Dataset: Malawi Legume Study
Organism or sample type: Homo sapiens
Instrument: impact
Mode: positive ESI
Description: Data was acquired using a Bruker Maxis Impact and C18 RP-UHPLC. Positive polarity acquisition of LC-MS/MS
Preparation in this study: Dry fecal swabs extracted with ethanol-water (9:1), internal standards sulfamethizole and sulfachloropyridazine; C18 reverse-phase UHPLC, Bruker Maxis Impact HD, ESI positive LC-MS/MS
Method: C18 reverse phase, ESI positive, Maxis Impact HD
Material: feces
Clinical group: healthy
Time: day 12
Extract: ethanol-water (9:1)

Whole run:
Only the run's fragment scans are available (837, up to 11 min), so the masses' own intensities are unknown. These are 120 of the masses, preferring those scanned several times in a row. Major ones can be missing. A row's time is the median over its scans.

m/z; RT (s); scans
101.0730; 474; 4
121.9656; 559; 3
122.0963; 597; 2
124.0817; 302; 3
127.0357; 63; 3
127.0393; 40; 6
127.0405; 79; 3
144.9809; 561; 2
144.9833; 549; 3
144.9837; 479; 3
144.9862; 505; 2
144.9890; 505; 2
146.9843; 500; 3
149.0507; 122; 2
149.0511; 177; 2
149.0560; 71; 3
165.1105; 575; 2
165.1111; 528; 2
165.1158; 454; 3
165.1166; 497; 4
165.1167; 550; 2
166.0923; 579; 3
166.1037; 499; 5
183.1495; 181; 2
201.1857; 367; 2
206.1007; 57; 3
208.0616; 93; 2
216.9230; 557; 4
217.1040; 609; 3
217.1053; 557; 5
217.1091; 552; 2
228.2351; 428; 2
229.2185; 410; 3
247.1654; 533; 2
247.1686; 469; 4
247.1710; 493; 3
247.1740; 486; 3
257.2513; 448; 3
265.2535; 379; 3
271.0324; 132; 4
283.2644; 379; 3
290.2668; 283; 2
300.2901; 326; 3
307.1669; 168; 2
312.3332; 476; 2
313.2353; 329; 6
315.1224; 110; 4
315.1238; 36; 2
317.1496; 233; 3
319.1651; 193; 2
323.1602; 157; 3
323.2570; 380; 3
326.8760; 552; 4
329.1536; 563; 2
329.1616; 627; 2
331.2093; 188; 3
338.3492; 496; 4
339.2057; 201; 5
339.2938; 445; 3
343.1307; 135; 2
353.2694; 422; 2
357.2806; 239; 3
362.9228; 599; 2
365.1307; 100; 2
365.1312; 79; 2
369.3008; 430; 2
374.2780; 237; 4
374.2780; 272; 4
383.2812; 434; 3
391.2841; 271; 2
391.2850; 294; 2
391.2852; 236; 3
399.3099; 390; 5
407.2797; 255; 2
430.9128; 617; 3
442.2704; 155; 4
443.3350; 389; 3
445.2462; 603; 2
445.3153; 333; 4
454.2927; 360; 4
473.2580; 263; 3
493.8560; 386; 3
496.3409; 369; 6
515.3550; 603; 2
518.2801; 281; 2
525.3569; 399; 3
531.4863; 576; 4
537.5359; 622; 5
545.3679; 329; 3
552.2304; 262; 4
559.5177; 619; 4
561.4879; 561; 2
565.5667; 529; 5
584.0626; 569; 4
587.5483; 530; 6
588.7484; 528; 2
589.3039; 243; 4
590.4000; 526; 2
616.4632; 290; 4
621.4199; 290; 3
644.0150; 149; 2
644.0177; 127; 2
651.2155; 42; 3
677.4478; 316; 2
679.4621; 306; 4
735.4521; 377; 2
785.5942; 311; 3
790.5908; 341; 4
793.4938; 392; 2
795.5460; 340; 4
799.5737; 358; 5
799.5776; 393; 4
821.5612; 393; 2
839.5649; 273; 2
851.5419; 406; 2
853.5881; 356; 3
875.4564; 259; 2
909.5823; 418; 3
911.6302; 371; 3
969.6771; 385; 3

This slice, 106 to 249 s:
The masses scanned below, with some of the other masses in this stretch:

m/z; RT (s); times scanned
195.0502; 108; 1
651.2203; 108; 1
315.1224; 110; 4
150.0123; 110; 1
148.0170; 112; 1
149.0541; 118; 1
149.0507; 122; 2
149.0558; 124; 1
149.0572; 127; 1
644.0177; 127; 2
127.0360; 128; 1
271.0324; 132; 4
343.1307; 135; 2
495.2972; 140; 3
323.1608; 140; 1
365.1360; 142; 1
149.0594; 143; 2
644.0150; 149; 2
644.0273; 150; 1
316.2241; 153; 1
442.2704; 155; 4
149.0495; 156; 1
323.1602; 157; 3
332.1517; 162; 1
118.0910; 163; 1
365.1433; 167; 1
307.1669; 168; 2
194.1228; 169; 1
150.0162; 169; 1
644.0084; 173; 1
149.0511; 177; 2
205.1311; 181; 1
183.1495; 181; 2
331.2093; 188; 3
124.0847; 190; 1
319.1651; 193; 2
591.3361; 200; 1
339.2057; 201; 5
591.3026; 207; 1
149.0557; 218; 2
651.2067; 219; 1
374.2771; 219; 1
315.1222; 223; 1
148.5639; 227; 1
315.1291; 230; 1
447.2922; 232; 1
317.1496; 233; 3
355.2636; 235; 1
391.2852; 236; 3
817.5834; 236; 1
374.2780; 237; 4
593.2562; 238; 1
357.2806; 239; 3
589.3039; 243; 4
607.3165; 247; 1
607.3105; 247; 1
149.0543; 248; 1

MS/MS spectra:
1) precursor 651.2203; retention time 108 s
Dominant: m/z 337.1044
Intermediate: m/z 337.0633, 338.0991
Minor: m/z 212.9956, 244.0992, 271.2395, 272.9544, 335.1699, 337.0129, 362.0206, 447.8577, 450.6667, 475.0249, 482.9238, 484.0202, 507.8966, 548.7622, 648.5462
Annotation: Tentative composition C36H36NaO10+. Estimated probability 0.53.
Assigned peaks: m/z 337.1044 C18H18NaO5+

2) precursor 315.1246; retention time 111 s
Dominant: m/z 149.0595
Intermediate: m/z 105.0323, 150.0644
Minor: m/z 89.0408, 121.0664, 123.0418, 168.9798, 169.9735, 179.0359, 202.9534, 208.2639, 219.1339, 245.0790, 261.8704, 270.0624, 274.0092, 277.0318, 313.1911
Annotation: [M+H]+ of C18H18O5, probably Diethylene glycol dibenzoate, O=C(OCCOCCOC(=O)c1ccccc1)c1ccccc1. This scan alone may not settle the call. Estimated probability 0.82.
Assigned peaks: m/z 105.0323 C7H5O+ benzoyl; m/z 149.0595 C9H9O2+ (*CCOC(=O)c1ccccc1)
Chance of each structure for C18H18O5 [M+H]+: 0.82 Diethylene glycol dibenzoate, O=C(OCCOCCOC(=O)c1ccccc1)c1ccccc1; 0.18 something else

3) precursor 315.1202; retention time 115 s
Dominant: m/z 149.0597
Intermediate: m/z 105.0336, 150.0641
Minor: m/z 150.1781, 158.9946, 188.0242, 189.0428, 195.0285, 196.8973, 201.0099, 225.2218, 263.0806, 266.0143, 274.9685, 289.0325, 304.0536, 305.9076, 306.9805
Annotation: [M+H]+ of C18H18O5; best candidate, uncertain: Diethylene glycol dibenzoate, O=C(OCCOCCOC(=O)c1ccccc1)c1ccccc1. This scan alone may not settle the call. Estimated probability 0.68.
Assigned peaks: m/z 105.0336 C7H5O+; m/z 149.0597 C9H9O2+
Chance of each structure for C18H18O5 [M+H]+: 0.68 Diethylene glycol dibenzoate, O=C(OCCOCCOC(=O)c1ccccc1)c1ccccc1; 0.32 something else

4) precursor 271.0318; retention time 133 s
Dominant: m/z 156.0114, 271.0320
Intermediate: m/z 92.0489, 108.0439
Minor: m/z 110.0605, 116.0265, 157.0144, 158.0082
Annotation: [M+H]+ of sulfamethizole (C9H10N4O2S2); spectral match. Cc1nnc(NS(=O)(=O)c2ccc(N)cc2)s1. Class: Benzene and substituted derivatives.
Assigned peaks: m/z 92.0489 C6H6N+ (*c1ccc(N)cc1); m/z 108.0439 C6H6NO+; m/z 116.0265 C3H6N3S+; m/z 156.0114 C6H6NO2S+ (*S(=O)(=O)c1ccc(N)cc1); m/z 158.0082 C6H8NS2+; m/z 271.0320 precursor

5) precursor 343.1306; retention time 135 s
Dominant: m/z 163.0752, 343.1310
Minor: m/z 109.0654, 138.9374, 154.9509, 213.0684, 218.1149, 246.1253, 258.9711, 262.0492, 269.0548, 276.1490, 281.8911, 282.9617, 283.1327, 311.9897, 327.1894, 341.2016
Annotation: Tentative composition C18H19N2O5+. This scan alone may not settle the call.

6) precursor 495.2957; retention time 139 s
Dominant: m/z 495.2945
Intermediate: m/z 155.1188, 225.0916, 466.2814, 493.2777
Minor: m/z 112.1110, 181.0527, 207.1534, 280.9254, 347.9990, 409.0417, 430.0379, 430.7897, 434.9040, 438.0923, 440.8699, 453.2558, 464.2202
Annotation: Tentative composition C28H39N4O4+. This scan alone may not settle the call.

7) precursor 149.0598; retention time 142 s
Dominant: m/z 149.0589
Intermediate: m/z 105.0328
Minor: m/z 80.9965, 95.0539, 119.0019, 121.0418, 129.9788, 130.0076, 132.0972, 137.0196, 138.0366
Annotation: Likely formula C9H8O2 ([M+H]+, ion C9H9O2+). Estimated probability 0.98.
Assigned peaks: m/z 80.9965 C4HO2+ (loss of C5H8); m/z 105.0328 C7H5O+ (loss of C2H4O); m/z 149.0589 precursor
Chance of each structure for C9H8O2 [M+H]+: 0.42 Vinyl benzoate, C=COC(=O)c1ccccc1; 0.07 4-methylidene-1,3-benzodioxine, C=C1OCOc2ccccc21; 0.51 something else

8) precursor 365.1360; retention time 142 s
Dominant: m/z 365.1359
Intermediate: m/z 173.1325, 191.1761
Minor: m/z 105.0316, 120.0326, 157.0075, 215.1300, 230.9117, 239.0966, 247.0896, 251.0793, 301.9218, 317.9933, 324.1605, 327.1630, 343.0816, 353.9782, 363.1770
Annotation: Tentative composition C20H22NaO5+. Another ion of the same compound would help confirm this.

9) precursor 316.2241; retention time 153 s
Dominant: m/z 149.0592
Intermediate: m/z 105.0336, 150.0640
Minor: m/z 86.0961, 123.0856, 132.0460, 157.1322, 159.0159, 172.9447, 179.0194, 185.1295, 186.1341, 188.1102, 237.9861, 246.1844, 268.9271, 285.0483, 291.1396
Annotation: Likely formula C15H29N3O4 ([M+H]+, ion C15H30N3O4+). This scan alone may not settle the call. Estimated probability 0.90.
Assigned peaks: m/z 86.0961 C5H12N+; m/z 105.0336 C7H5O+; m/z 149.0592 C9H9O2+; m/z 185.1295 C9H17N2O2+
Chance of each structure for C15H29N3O4 [M+H]+: 0.10 Ala-Leu-Leu, CC(C)CC(NC(=O)C(CC(C)C)NC(=O)C(C)N)C(=O)O; 0.04 Ala-Leu-Ile, CCC(C)C(NC(=O)C(CC(C)C)NC(=O)C(C)N)C(=O)O; 0.03 Ala-Ile-Ile, CCC(C)C(NC(=O)C(NC(=O)C(C)N)C(C)CC)C(=O)O; 0.03 Ala-Ile-Leu, CCC(C)C(NC(=O)C(C)N)C(=O)NC(CC(C)C)C(=O)O; 0.80 something else

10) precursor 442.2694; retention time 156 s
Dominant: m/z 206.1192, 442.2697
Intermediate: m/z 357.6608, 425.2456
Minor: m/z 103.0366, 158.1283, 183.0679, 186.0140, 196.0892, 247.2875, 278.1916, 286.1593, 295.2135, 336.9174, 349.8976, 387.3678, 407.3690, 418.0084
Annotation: Tentative composition C25H36N3O4+. This scan alone may not settle the call.

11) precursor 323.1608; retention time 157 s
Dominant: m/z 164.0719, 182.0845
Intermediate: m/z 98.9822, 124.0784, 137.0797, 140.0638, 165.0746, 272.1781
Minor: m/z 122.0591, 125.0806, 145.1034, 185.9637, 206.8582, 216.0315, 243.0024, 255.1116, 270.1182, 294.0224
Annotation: Tentative composition C16H23N2O5+. This scan alone may not settle the call. Much of the strong signal is not assigned to this ion.

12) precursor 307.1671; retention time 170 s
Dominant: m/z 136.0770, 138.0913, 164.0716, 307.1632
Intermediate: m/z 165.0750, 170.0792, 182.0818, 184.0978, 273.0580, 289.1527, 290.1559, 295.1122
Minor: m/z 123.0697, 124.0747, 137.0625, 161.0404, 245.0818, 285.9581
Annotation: Tentative composition C16H23N2O4+. Estimated probability 0.53.
Assigned peaks: m/z 124.0747 C7H10NO+; m/z 136.0770 C8H10NO+; m/z 138.0913 C8H12NO+; m/z 164.0716 C9H10NO2+; m/z 182.0818 C9H12NO3+; m/z 184.0978 C9H14NO3+; m/z 289.1527 C16H21N2O3+ (loss of H2O); m/z 307.1632 precursor

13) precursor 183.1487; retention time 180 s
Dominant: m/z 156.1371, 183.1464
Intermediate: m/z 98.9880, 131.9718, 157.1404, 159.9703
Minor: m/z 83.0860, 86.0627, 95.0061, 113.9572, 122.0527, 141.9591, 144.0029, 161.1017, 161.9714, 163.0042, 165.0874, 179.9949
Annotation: Precursor loses HCN to 156.1371. Small ions: 83.0860 C6H11+.

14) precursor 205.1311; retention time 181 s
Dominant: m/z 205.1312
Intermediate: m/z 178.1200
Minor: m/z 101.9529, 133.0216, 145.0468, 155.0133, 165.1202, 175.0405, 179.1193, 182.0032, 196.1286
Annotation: Ion formula C10H18N2NaO+; adduct and structure open. This scan alone may not settle the call.

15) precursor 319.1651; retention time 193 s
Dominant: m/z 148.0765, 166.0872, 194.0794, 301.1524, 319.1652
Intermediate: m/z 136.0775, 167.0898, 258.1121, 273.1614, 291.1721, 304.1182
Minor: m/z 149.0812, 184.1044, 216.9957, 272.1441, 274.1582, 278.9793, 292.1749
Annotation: Likely formula C17H22N2O4 ([M+H]+, ion C17H23N2O4+). Estimated probability 0.80.
Assigned peaks: m/z 148.0765 C9H10NO+; m/z 166.0872 C9H12NO2+; m/z 258.1121 C15H16NO3+ (loss of C2H7NO); m/z 273.1614 C16H21N2O2+ (loss of CH2O2); m/z 291.1721 C16H23N2O3+ (loss of CO); m/z 301.1524 C17H21N2O3+ (loss of H2O); m/z 319.1652 precursor
Chance of each structure for C17H22N2O4 [M+H]+: 0.14 CCc1c(Cc2[nH]c(C(=O)O)c(C)c2CC)[nH]c(C(=O)O)c1C; 0.86 something else

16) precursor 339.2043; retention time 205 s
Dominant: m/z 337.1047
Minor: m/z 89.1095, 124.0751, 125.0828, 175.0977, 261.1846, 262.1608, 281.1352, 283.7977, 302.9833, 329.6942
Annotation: Tentative composition C21H27N2O2+. This scan alone may not settle the call. Much of the strong signal is not assigned to this ion.

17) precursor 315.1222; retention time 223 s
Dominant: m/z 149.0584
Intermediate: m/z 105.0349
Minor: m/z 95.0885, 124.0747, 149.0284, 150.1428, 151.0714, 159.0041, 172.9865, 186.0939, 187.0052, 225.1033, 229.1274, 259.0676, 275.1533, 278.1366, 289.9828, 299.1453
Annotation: Tentative composition C18H19O5+. This scan alone may not settle the call.

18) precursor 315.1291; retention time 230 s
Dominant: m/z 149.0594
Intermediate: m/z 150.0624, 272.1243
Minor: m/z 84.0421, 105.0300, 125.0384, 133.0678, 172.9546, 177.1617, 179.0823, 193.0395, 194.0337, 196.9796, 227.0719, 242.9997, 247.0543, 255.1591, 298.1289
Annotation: Tentative composition C15H20N2NaO4+. This scan alone may not settle the call. Estimated probability 0.69.
Assigned peaks: m/z 84.0421 C2H7NNaO+; m/z 149.0594 C9H9O2+; m/z 227.0719 C14H11O3+; m/z 272.1243 C14H19NNaO3+ (loss of HNCO)

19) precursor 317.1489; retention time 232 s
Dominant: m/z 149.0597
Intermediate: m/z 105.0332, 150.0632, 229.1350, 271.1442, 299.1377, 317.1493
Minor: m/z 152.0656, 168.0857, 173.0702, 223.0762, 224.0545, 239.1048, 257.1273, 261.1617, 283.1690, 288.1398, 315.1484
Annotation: Likely formula C17H20N2O4 ([M+H]+, ion C17H21N2O4+). Estimated probability 0.77.
Assigned peaks: m/z 105.0332 C7H5O+; m/z 149.0597 C9H9O2+; m/z 173.0702 C10H9N2O+; m/z 229.1350 C14H17N2O+ (loss of C3H4O3); m/z 257.1273 C15H17N2O2+ (loss of C2H4O2); m/z 271.1442 C16H19N2O2+ (loss of CH2O2); m/z 299.1377 C17H19N2O3+ (loss of H2O); m/z 317.1493 precursor

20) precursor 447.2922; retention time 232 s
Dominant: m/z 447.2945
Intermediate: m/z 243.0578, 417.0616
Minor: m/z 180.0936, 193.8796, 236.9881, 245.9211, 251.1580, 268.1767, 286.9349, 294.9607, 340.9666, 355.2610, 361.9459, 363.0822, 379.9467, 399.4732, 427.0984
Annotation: Tentative composition C21H44NaO8+. Another ion of the same compound would help confirm this.

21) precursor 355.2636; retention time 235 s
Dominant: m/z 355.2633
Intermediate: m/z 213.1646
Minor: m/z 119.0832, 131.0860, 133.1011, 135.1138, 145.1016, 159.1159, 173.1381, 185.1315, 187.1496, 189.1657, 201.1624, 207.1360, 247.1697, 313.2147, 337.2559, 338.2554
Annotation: Ion formula C24H35O2+; adduct and structure open. Possibly formed in the source. Estimated probability 0.99.
Assigned peaks: m/z 131.0860 C10H11+; m/z 133.1011 C10H13+; m/z 145.1016 C11H13+; m/z 159.1159 C12H15+; m/z 185.1315 C14H17+; m/z 187.1496 C14H19+; m/z 201.1624 C15H21+; m/z 213.1646 C16H21+; m/z 247.1697 C16H23O2+; m/z 313.2147 C21H29O2+ (loss of C3H6); m/z 355.2633 precursor

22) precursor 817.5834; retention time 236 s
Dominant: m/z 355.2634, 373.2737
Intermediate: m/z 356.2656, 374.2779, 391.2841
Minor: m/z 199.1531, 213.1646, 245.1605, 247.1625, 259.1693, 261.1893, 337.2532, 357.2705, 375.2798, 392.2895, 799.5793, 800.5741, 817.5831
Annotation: Ion formula C48H81O10+; adduct and structure open. Estimated probability 1.00. Likely class: Steroids and steroid derivatives.
Assigned peaks: m/z 337.2532 C24H33O+; m/z 355.2634 C24H35O2+; m/z 373.2737 C24H37O3+; m/z 391.2841 C24H39O4+; m/z 817.5831 precursor

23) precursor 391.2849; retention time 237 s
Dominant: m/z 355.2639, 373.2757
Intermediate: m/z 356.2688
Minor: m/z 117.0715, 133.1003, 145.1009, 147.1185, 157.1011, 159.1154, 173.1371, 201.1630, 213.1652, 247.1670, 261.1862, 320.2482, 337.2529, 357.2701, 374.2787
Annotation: Ion formula C24H39O4+; adduct and structure open. Estimated probability 1.00. Likely class: Steroids and steroid derivatives.
Assigned peaks: m/z 145.1009 C11H13+; m/z 201.1630 C15H21+; m/z 213.1652 C16H21+; m/z 337.2529 C24H33O+ (loss of 3 H2O); m/z 355.2639 C24H35O2+ (loss of 2 H2O); m/z 373.2757 C24H37O3+ (loss of H2O)

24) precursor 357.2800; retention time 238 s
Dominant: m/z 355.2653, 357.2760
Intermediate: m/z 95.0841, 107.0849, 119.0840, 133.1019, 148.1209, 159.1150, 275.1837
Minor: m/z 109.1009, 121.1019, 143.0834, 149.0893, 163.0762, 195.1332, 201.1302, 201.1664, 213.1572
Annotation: Tentative composition C24H37O2+.

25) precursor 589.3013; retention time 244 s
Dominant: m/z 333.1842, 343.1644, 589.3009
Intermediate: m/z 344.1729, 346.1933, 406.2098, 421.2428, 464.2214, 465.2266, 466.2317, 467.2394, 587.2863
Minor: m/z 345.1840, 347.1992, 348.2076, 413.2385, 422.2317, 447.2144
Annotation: Likely formula C33H40N4O6 ([M+H]+, ion C33H41N4O6+). Estimated probability 0.76. Likely class: Tetrapyrroles and derivatives.
Assigned peaks: m/z 333.1842 C23H25O2+; m/z 343.1644 C19H23N2O4+; m/z 345.1840 C24H25O2+; m/z 346.1933 C22H24N3O+; m/z 348.2076 C22H26N3O+; m/z 413.2385 C19H33N4O6+; m/z 421.2428 C21H33N4O5+; m/z 447.2144 C28H31O5+; m/z 465.2266 C28H33O6+; m/z 466.2317 C26H32N3O5+; m/z 467.2394 C28H35O6+; m/z 589.3009 precursor
Chance of each structure for C33H40N4O6 [M+H]+: 0.39 C=CC1=C(C)C(CC2=NC(=Cc3[nH]c(CC4NC(=O)C(C)=C4CC)c(C)c3CCC(=O)O)C(CCC(=O)O)=C2C)NC1=O; 0.04 C=CC1=C(C)C(=O)NC1CC1=NC(=Cc2[nH]c(CC3NC(=O)C(CC)=C3C)c(C)c2CCC(=O)O)C(CCC(=O)O)=C1C; 0.57 something else

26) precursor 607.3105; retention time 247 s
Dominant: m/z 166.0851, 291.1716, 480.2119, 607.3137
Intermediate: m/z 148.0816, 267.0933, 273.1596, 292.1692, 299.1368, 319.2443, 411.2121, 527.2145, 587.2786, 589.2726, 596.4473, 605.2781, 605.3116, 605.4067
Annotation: Tentative composition C33H43N4O7+. This scan alone may not settle the call. Estimated probability 0.76.
Assigned peaks: m/z 273.1596 C16H21N2O2+; m/z 291.1716 C16H23N2O3+; m/z 292.1692 C20H22NO+; m/z 319.2443 C24H31+; m/z 480.2119 C26H30N3O6+

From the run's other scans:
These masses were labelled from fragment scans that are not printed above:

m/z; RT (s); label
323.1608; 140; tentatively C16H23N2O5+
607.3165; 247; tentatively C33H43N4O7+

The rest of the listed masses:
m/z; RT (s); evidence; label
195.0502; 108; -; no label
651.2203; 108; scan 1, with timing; probably [2M+Na]+ of the molecule that gives 315.1224 (likely Diethylene glycol dibenzoate), usually a lab contaminant
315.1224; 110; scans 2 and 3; likely Diethylene glycol dibenzoate, C18H18O5 [M+H]+, usually a lab contaminant
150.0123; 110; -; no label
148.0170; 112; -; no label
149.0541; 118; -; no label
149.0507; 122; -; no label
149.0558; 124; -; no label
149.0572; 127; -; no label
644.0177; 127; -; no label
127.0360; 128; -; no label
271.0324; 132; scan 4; putatively sulfamethizole, C9H10N4O2S2 [M+H]+, often an added standard
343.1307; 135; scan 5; tentatively C18H19N2O5+
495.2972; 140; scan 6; tentatively C28H39N4O4+
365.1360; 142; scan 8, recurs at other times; tentatively C20H22NaO5+ (perhaps background, or a peak's tail)
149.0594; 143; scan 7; probably C9H8O2 [M+H]+
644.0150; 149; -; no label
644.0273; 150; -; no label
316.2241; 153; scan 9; probably C15H29N3O4 [M+H]+
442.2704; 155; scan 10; tentatively C25H36N3O4+
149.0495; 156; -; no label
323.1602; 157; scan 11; tentatively C16H23N2O5+ (the spectrum may be mixed)
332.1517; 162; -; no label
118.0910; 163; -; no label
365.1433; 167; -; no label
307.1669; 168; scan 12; tentatively C16H23N2O4+
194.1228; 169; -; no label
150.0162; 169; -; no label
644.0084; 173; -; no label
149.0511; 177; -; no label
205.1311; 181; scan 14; probably C10H18N2NaO+
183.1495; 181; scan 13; no label
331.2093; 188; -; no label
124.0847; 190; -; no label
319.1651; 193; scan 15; probably C17H22N2O4 [M+H]+
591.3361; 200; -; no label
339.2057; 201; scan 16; tentatively C21H27N2O2+ (the spectrum may be mixed)
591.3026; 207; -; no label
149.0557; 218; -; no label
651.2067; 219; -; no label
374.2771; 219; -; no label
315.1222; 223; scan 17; tentatively C18H19O5+
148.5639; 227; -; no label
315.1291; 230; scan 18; tentatively C15H20N2NaO4+
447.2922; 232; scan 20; tentatively C21H44NaO8+
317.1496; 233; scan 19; probably C17H20N2O4 [M+H]+
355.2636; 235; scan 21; C24H35O2+
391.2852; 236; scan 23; C24H39O4+
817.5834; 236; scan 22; C48H81O10+
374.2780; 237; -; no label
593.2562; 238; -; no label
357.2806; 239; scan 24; tentatively C24H37O2+
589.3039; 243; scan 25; probably C33H40N4O6 [M+H]+
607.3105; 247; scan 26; tentatively C33H43N4O7+
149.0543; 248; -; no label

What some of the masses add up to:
- At 110 s, 2 masses probably come from one molecule, likely Diethylene glycol dibenzoate (C18H18O5), usually a lab contaminant: 315.1224 [M+H]+ and 651.2203 [2M+Na]+.